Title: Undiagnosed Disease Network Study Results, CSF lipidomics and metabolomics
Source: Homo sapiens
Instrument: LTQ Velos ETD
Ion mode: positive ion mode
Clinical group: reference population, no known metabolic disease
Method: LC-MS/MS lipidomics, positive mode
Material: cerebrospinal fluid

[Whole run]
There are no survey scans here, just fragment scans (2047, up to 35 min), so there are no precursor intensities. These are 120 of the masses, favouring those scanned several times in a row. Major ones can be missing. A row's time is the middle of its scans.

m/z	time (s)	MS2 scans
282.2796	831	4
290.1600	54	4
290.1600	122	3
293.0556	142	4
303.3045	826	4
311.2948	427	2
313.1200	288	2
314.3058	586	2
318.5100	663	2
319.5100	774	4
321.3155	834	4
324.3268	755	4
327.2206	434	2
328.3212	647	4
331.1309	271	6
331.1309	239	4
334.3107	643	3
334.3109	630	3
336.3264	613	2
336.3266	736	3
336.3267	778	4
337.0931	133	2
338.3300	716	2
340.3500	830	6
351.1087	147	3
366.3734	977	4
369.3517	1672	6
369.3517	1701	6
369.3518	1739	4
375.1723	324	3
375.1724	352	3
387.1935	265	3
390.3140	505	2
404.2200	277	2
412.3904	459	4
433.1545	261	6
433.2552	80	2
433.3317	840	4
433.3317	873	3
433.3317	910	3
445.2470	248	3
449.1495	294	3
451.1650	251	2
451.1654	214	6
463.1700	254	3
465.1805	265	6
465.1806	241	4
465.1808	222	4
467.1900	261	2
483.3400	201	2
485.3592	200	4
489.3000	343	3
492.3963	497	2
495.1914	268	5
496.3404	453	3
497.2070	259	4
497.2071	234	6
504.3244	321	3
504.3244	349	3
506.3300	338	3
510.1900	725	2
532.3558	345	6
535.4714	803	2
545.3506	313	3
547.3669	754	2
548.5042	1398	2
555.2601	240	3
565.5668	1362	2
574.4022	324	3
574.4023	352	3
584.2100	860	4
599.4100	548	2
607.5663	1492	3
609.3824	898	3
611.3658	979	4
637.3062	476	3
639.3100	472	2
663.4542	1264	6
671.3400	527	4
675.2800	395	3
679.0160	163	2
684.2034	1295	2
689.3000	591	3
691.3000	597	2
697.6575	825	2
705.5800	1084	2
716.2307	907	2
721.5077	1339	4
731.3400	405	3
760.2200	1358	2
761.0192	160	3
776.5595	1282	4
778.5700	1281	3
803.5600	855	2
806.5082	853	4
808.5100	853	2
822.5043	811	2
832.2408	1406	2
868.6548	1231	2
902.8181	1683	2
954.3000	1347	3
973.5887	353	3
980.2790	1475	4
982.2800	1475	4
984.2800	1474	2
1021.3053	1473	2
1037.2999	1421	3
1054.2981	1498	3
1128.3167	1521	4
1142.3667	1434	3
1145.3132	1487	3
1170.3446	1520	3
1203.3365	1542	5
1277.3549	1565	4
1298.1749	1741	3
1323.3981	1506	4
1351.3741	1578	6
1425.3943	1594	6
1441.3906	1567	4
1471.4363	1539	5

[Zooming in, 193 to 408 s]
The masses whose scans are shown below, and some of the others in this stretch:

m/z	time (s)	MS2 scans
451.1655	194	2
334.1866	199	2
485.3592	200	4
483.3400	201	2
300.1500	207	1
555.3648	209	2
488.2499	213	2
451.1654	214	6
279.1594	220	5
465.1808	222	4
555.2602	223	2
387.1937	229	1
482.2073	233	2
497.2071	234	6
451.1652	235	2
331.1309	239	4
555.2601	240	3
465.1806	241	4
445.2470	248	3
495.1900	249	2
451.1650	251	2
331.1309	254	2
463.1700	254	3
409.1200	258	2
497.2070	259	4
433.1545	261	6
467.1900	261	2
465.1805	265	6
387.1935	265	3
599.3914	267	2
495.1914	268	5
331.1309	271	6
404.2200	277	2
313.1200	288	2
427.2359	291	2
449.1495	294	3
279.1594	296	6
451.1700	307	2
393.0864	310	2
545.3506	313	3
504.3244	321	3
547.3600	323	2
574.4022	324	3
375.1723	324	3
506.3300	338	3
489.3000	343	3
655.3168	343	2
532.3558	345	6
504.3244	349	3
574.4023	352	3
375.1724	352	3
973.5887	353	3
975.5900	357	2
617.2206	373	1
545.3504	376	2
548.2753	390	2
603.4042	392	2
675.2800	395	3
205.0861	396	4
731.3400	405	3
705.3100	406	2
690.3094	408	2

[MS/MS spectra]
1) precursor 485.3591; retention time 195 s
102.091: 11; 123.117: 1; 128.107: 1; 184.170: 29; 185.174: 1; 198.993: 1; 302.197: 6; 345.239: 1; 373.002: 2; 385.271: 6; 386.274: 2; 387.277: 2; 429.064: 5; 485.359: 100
C26H49N2O6+; most likely C26H48N2O6 as [M+H]+. No structure assigned. (p = 0.97).
Ranked candidates for C26H48N2O6 [M+H]+: CC1(C)CC(OC(=O)CCC(=O)OC2CC(C)(C)N(CCO)C(C)(C)C2)CC(C)(C)N1CCO 0.49; CCON1C(C)(C)CC(OC(=O)CCC(=O)OC2CC(C)(C)N(OCC)C(C)(C)C2)CC1(C)C 0.05; other 0.46
Annotated peaks: 485.359 = C26H49N2O6+ precursor; 385.271 = C20H37N2O5+; 302.197 = C15H28NO5+; 184.170 = C11H22NO+; 102.091 = C5H12NO+

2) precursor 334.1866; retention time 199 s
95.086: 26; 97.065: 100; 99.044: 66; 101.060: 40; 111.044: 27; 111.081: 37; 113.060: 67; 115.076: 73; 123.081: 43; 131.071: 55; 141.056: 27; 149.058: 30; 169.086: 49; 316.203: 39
C15H28NO7+; most likely C15H24O7 as [M+NH4]+. No structure assigned. (p = 0.77).
Annotated peaks: 169.086 = C9H13O3+; 131.071 = C6H11O3+; 123.081 = C8H11O+; 115.076 = C6H11O2+; 113.060 = C6H9O2+; 111.081 = C7H11O+; 111.044 = C6H7O2+; 101.060 = C5H9O2+; 99.044 = C5H7O2+; 97.065 = C6H9O+; 95.086 = C7H11+

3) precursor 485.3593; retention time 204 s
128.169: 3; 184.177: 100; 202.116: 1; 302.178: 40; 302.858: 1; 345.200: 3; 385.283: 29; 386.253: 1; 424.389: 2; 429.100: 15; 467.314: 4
Ion formula C26H49N2O6+; adduct and structure open. A better scan would help confirm this. Some main peaks are unassigned, so the spectrum may be mixed.

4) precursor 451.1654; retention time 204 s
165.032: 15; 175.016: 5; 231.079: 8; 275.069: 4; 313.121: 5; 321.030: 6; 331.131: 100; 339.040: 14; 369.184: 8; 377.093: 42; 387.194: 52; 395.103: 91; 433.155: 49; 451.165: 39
Losses from the precursor: H2O to 433.155, C4H8 to 395.103. Tentative formulas, best first: C19H33O8P2+, score 0.56. Top candidate: [M+H]+ of C19H32O8P2. Assuming C19H33O8P2+: peaks explained: 433.155 C19H31O7P2+, 395.103 C15H25O8P2+, 377.093 C15H23O7P2+, 369.184 C19H30O5P+, 339.040 C11H17O8P2+, 321.030 C11H15O7P2+, 313.121 C15H22O5P+, 231.079 C10H16O4P+, 175.016 C6H8O4P+, 165.032 C5H10O4P+. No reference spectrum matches.

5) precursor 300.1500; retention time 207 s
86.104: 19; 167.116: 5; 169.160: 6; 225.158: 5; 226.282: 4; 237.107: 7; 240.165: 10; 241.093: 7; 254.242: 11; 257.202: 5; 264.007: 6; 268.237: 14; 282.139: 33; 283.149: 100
Losses from the precursor: H2O to 282.139. Small ions: 169.160 C11H21O+. No formula scored well. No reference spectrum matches.

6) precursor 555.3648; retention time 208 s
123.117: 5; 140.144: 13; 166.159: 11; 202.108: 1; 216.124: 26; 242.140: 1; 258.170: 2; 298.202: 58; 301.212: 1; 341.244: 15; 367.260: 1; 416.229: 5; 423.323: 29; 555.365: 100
Losses from the precursor: C5H8O4 to 423.323. Tentative formulas, best first: C29H51N2O8+, score 0.73. Assuming C29H51N2O8+: assigned ions: 423.323 C24H43N2O4+, 416.229 C20H34NO8+, 341.244 C18H33N2O4+, 298.202 C16H28NO4+, 216.124 C10H18NO4+, 166.159 C11H20N+, 140.144 C9H18N+, 123.117 C9H15+. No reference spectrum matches.

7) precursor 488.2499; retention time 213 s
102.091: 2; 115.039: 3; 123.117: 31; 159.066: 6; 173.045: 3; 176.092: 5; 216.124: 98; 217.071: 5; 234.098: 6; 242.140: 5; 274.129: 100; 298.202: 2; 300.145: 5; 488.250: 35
Best ion formula, uncertain: C23H38NO10+. (p = 0.69).
Annotated peaks: 488.250 = C23H38NO10+ precursor; 300.145 = C14H22NO6+; 274.129 = C12H20NO6+; 242.140 = C12H20NO4+; 234.098 = C9H16NO6+; 217.071 = C9H13O6+; 216.124 = C10H18NO4+; 176.092 = C7H14NO4+; 159.066 = C7H11O4+; 123.117 = C9H15+

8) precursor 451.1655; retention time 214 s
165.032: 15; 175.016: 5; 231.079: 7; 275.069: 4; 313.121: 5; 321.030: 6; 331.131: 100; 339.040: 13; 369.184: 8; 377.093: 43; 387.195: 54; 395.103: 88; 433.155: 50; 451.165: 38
Losses from the precursor: H2O to 433.155, C4H8 to 395.103. Tentative formulas, best first: C19H33O8P2+, score 0.52. Top candidate: [M+H]+ of C19H32O8P2. Assuming C19H33O8P2+: peaks explained: 433.155 C19H31O7P2+, 395.103 C15H25O8P2+, 377.093 C15H23O7P2+, 369.184 C19H30O5P+, 339.040 C11H17O8P2+, 321.030 C11H15O7P2+, 313.121 C15H22O5P+, 231.079 C10H16O4P+, 175.016 C6H8O4P+, 165.032 C5H10O4P+. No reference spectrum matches.

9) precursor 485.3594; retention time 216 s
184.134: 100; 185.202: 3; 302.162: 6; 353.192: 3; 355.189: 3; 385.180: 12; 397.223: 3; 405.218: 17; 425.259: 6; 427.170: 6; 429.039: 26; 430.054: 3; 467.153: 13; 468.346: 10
Best ion formula, uncertain: C26H49N2O6+. (p = 0.62).
Annotated peaks: 184.134 = C10H18NO2+

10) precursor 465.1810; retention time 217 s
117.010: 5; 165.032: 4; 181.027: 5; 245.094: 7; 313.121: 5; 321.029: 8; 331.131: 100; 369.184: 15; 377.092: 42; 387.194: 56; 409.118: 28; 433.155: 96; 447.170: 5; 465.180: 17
Losses from the precursor: CH4O to 433.155, C4H8 to 409.118. Tentative formulas, best first: C20H35O8P2+, score 0.60. Top candidate: [M+H]+ of C20H34O8P2. Assuming C20H35O8P2+: fragment formulas: 447.170 C20H33O7P2+, 433.155 C19H31O7P2+, 409.118 C16H27O8P2+, 377.092 C15H23O7P2+, 369.184 C19H30O5P+, 321.029 C11H15O7P2+, 313.121 C15H22O5P+, 245.094 C11H18O4P+, 181.027 C5H10O5P+. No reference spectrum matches.

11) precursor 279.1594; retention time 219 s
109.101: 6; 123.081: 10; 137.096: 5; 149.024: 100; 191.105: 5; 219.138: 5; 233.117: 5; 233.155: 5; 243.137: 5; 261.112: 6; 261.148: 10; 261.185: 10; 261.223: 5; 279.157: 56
C16H23O4+; most likely C16H22O4 as [M+H]+. No structure assigned. (p = 1.00).
Ranked candidates for C16H22O4 [M+H]+: Dibutyl phthalate, CCCCOC(=O)c1ccccc1C(=O)OCCCC 0.24; Octyl hydrogen phthalate, CCCCCCCCOC(=O)c1ccccc1C(=O)O 0.07; Diisobutyl phthalate, CC(C)COC(=O)c1ccccc1C(=O)OCC(C)C 0.05; MEHP, CCCCC(CC)COC(=O)c1ccccc1C(=O)O 0.04; other 0.60
Annotated peaks: 279.157 = C16H23O4+ precursor; 261.148 = C16H21O3+; 243.137 = C16H19O2+; 233.155 = C15H21O2+; 233.117 = C14H17O3+; 219.138 = C14H19O2+; 149.024 = C8H5O3+; 137.096 = C9H13O+; 123.081 = C8H11O+; 109.101 = C8H13+

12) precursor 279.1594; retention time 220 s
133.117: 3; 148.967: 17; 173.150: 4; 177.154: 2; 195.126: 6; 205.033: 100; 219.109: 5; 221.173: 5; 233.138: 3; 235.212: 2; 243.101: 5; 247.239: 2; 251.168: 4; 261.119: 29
Best ion formula, uncertain: C16H23O4+. Some main peaks are unassigned, so the spectrum may be mixed.

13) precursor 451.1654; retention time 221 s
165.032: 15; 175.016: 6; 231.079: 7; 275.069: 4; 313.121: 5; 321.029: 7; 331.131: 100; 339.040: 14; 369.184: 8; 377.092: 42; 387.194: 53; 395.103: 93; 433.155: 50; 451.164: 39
Losses from the precursor: H2O to 433.155, C4H8 to 395.103. Tentative formulas, best first: C19H33O8P2+, score 0.60; C24H29NaO5P+, score 0.09. Top candidate: [M+H]+ of C19H32O8P2. Assuming C19H33O8P2+: fragment formulas: 433.155 C19H31O7P2+, 395.103 C15H25O8P2+, 377.092 C15H23O7P2+, 369.184 C19H30O5P+, 339.040 C11H17O8P2+, 321.029 C11H15O7P2+, 313.121 C15H22O5P+, 231.079 C10H16O4P+, 175.016 C6H8O4P+, 165.032 C5H10O4P+. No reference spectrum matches.

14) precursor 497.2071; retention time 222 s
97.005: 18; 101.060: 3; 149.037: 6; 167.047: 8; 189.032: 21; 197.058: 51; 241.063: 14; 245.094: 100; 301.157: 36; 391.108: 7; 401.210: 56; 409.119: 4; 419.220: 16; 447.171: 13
Best ion formula, uncertain: C21H39O9P2+. (p = 0.51).
Annotated peaks: 447.171 = C20H33O7P2+; 401.210 = C20H34O6P+; 301.157 = C15H26O4P+; 245.094 = C11H18O4P+; 241.063 = C11H14O4P+; 197.058 = C6H14O5P+; 189.032 = C7H10O4P+; 167.047 = C5H12O4P+; 149.037 = C5H10O3P+; 97.005 = CH6O3P+

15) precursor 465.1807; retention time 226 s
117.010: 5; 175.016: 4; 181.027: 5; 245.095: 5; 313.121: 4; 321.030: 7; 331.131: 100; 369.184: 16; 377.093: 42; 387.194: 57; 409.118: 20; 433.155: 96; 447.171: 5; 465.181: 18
Losses from the precursor: CH4O to 433.155, C4H8 to 409.118. Tentative formulas, best first: C20H35O8P2+, score 0.65. Top candidate: [M+H]+ of C20H34O8P2. Assuming C20H35O8P2+: assigned ions: 447.171 C20H33O7P2+, 433.155 C19H31O7P2+, 409.118 C16H27O8P2+, 377.093 C15H23O7P2+, 369.184 C19H30O5P+, 321.030 C11H15O7P2+, 313.121 C15H22O5P+, 245.095 C11H18O4P+, 181.027 C5H10O5P+. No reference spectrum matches.

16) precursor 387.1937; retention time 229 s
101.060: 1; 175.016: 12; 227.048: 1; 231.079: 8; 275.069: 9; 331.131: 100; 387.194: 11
Losses from the precursor: C4H8 to 331.131. Tentative formulas, best first: C19H32O6P+, score 0.55; C24H28NaO3+, score 0.09. Top candidate: [M+H]+ of C19H31O6P. Assuming C19H32O6P+: peaks explained: 331.131 C15H24O6P+, 275.069 C11H16O6P+, 231.079 C10H16O4P+, 175.016 C6H8O4P+. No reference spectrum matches.

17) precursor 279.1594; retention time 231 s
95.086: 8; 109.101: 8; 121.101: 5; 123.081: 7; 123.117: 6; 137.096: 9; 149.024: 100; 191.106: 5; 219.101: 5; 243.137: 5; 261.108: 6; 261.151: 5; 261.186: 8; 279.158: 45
C16H23O4+; most likely C16H22O4 as [M+H]+. No structure assigned. (p = 1.00).
Ranked candidates for C16H22O4 [M+H]+: Dibutyl phthalate, CCCCOC(=O)c1ccccc1C(=O)OCCCC 0.17; Octyl hydrogen phthalate, CCCCCCCCOC(=O)c1ccccc1C(=O)O 0.05; MEHP, CCCCC(CC)COC(=O)c1ccccc1C(=O)O 0.03; other 0.75
Annotated peaks: 279.158 = C16H23O4+ precursor; 243.137 = C16H19O2+; 191.106 = C12H15O2+; 149.024 = C8H5O3+; 137.096 = C9H13O+; 123.117 = C9H15+; 123.081 = C8H11O+; 121.101 = C9H13+; 109.101 = C8H13+; 95.086 = C7H11+

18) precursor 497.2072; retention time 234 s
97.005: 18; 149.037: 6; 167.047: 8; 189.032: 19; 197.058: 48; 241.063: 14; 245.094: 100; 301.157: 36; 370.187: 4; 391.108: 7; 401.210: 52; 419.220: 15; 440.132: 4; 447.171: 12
Best ion formula, uncertain: C21H39O9P2+. (p = 0.51).
Annotated peaks: 447.171 = C20H33O7P2+; 401.210 = C20H34O6P+; 301.157 = C15H26O4P+; 245.094 = C11H18O4P+; 241.063 = C11H14O4P+; 197.058 = C6H14O5P+; 189.032 = C7H10O4P+; 167.047 = C5H12O4P+; 149.037 = C5H10O3P+; 97.005 = CH6O3P+

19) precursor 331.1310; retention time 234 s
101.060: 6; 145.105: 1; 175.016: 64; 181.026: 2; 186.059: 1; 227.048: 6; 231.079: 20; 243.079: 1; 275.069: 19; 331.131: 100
Best ion formula, uncertain: C15H24O6P+. (p = 0.50).
Ranked candidates for C15H23O6P [M+H]+: CCCCOP(=O)(OCC1(CO)COC1)Oc1ccccc1 (in silico) 0.15; other 0.85
Annotated peaks: 331.131 = C15H24O6P+ precursor; 275.069 = C11H16O6P+; 231.079 = C10H16O4P+; 227.048 = C10H12O4P+; 175.016 = C6H8O4P+; 101.060 = C5H9O2+

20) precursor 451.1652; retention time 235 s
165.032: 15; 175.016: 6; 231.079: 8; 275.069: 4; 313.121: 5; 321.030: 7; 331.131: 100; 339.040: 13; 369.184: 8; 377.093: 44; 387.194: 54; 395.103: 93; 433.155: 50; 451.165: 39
Losses from the precursor: H2O to 433.155, C4H8 to 395.103. Tentative formulas, best first: C19H33O8P2+, score 0.64; C24H29NaO5P+, score 0.11. Top candidate: [M+H]+ of C19H32O8P2. Assuming C19H33O8P2+: peaks explained: 433.155 C19H31O7P2+, 395.103 C15H25O8P2+, 377.093 C15H23O7P2+, 369.184 C19H30O5P+, 339.040 C11H17O8P2+, 321.030 C11H15O7P2+, 313.121 C15H22O5P+, 231.079 C10H16O4P+, 175.016 C6H8O4P+, 165.032 C5H10O4P+. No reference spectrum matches.

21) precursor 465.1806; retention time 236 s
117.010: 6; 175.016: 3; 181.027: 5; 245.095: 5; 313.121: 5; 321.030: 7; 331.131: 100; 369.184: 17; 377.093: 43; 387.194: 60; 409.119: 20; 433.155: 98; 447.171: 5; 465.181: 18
Losses from the precursor: CH4O to 433.155, C4H8 to 409.119. Tentative formulas, best first: C20H35O8P2+, score 0.61. Top candidate: [M+H]+ of C20H34O8P2. Assuming C20H35O8P2+: peaks explained: 447.171 C20H33O7P2+, 433.155 C19H31O7P2+, 409.119 C16H27O8P2+, 377.093 C15H23O7P2+, 369.184 C19H30O5P+, 321.030 C11H15O7P2+, 313.121 C15H22O5P+, 245.095 C11H18O4P+, 181.027 C5H10O5P+. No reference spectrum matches.

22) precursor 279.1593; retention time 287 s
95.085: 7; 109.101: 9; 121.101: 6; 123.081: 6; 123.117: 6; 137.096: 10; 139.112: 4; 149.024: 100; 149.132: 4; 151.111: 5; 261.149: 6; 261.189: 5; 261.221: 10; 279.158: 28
C16H23O4+; most likely C16H22O4 as [M+H]+. No structure assigned. (p = 0.95).
Annotated peaks: 279.158 = C16H23O4+ precursor; 261.149 = C16H21O3+; 149.024 = C8H5O3+; 137.096 = C9H13O+; 123.117 = C9H15+; 123.081 = C8H11O+; 121.101 = C9H13+; 109.101 = C8H13+; 95.085 = C7H11+

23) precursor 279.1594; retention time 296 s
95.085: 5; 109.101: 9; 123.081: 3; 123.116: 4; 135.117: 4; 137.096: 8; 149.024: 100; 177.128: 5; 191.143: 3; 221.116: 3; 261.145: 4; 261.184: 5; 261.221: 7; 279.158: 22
C16H23O4+; most likely C16H22O4 as [M+H]+. No structure assigned. (p = 0.96). Likely class: Benzene and substituted derivatives.
Annotated peaks: 279.158 = C16H23O4+ precursor; 177.128 = C12H17O+; 149.024 = C8H5O3+; 137.096 = C9H13O+; 123.116 = C9H15+; 109.101 = C8H13+; 95.085 = C7H11+

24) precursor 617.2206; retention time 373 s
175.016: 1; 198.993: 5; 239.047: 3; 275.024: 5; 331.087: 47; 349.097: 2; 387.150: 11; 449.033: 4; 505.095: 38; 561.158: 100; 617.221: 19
Losses from the precursor: C4H8 to 561.158. Tentative formulas, best first: C29H38NaO13+, score 0.63. Top candidate: [M+Na]+ of C29H38O13. Assuming C29H38NaO13+: assigned product ions: 561.158 C25H30NaO13+, 505.095 C21H22NaO13+, 387.150 C14H27O12+, 331.087 C10H19O12+. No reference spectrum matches.

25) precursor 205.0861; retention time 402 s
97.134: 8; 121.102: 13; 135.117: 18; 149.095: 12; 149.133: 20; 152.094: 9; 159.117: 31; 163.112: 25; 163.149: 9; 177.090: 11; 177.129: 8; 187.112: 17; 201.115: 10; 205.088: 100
Best ion formula, uncertain: C12H13O3+. A better scan would help confirm this.

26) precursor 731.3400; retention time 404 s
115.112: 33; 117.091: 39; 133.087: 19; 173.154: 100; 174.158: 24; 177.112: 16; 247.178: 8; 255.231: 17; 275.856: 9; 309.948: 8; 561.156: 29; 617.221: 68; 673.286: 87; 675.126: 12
Small ions: 173.154 C10H21O2+, 133.087 C6H13O3+, 117.091 C6H13O2+, 115.112 C7H15O+. Possible markers: 133.087 (polyethylene glycol unit). No formula scored well. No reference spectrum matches.

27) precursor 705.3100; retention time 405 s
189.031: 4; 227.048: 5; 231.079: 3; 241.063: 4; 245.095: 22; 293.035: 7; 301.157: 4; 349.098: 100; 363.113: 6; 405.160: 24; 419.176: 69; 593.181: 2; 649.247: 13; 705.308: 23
Losses from the precursor: C4H8 to 649.247. Tentative formulas, best first: C34H50NaO14+, score 0.55. Top candidate: [M+Na]+ of C34H50O14. Assuming C34H50NaO14+: assigned ions: 649.247 C30H42NaO14+, 419.176 C15H31O13+, 405.160 C14H29O13+, 349.098 C10H21O13+, 301.157 C20H22NaO+, 245.095 C16H14NaO+. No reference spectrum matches.

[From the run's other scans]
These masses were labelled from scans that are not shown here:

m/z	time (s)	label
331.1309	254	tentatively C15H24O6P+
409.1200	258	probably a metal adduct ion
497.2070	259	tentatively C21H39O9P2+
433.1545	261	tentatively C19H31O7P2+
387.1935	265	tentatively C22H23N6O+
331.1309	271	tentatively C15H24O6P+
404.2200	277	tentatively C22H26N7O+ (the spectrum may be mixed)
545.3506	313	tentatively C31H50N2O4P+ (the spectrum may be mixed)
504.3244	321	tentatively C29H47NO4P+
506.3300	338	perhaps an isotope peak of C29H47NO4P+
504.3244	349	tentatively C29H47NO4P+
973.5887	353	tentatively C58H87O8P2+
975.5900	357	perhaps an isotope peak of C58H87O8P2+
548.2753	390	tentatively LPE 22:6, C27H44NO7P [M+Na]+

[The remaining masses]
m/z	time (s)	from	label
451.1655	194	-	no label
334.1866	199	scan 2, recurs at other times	probably C15H24O7 [M+NH4]+ (perhaps background, or a peak's tail)
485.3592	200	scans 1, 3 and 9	probably C26H48N2O6 [M+H]+
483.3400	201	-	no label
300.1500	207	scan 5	no label
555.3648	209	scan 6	no label
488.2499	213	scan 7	tentatively C23H38NO10+
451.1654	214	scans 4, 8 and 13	no label
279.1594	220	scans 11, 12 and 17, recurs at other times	probably C16H22O4 [M+H]+ (perhaps background, or a peak's tail)
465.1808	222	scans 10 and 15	no label
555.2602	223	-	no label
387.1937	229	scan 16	no label
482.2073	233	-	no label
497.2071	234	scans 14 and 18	tentatively C21H39O9P2+
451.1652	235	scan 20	no label
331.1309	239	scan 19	tentatively C15H24O6P+
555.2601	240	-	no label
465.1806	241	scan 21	no label
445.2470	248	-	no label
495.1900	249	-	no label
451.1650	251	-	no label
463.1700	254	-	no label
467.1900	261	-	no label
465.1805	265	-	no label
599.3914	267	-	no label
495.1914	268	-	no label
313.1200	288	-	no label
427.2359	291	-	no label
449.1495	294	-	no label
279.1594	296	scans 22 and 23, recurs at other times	probably C16H22O4 [M+H]+ (perhaps background, or a peak's tail)
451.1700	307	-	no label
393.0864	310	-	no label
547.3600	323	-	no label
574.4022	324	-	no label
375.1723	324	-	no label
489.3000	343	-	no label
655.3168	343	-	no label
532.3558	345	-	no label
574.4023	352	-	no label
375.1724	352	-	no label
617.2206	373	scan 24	no label
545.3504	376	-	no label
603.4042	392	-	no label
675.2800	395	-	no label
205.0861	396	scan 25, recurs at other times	tentatively C12H13O3+ (perhaps background, or a peak's tail)
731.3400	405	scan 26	no label
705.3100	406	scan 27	no label
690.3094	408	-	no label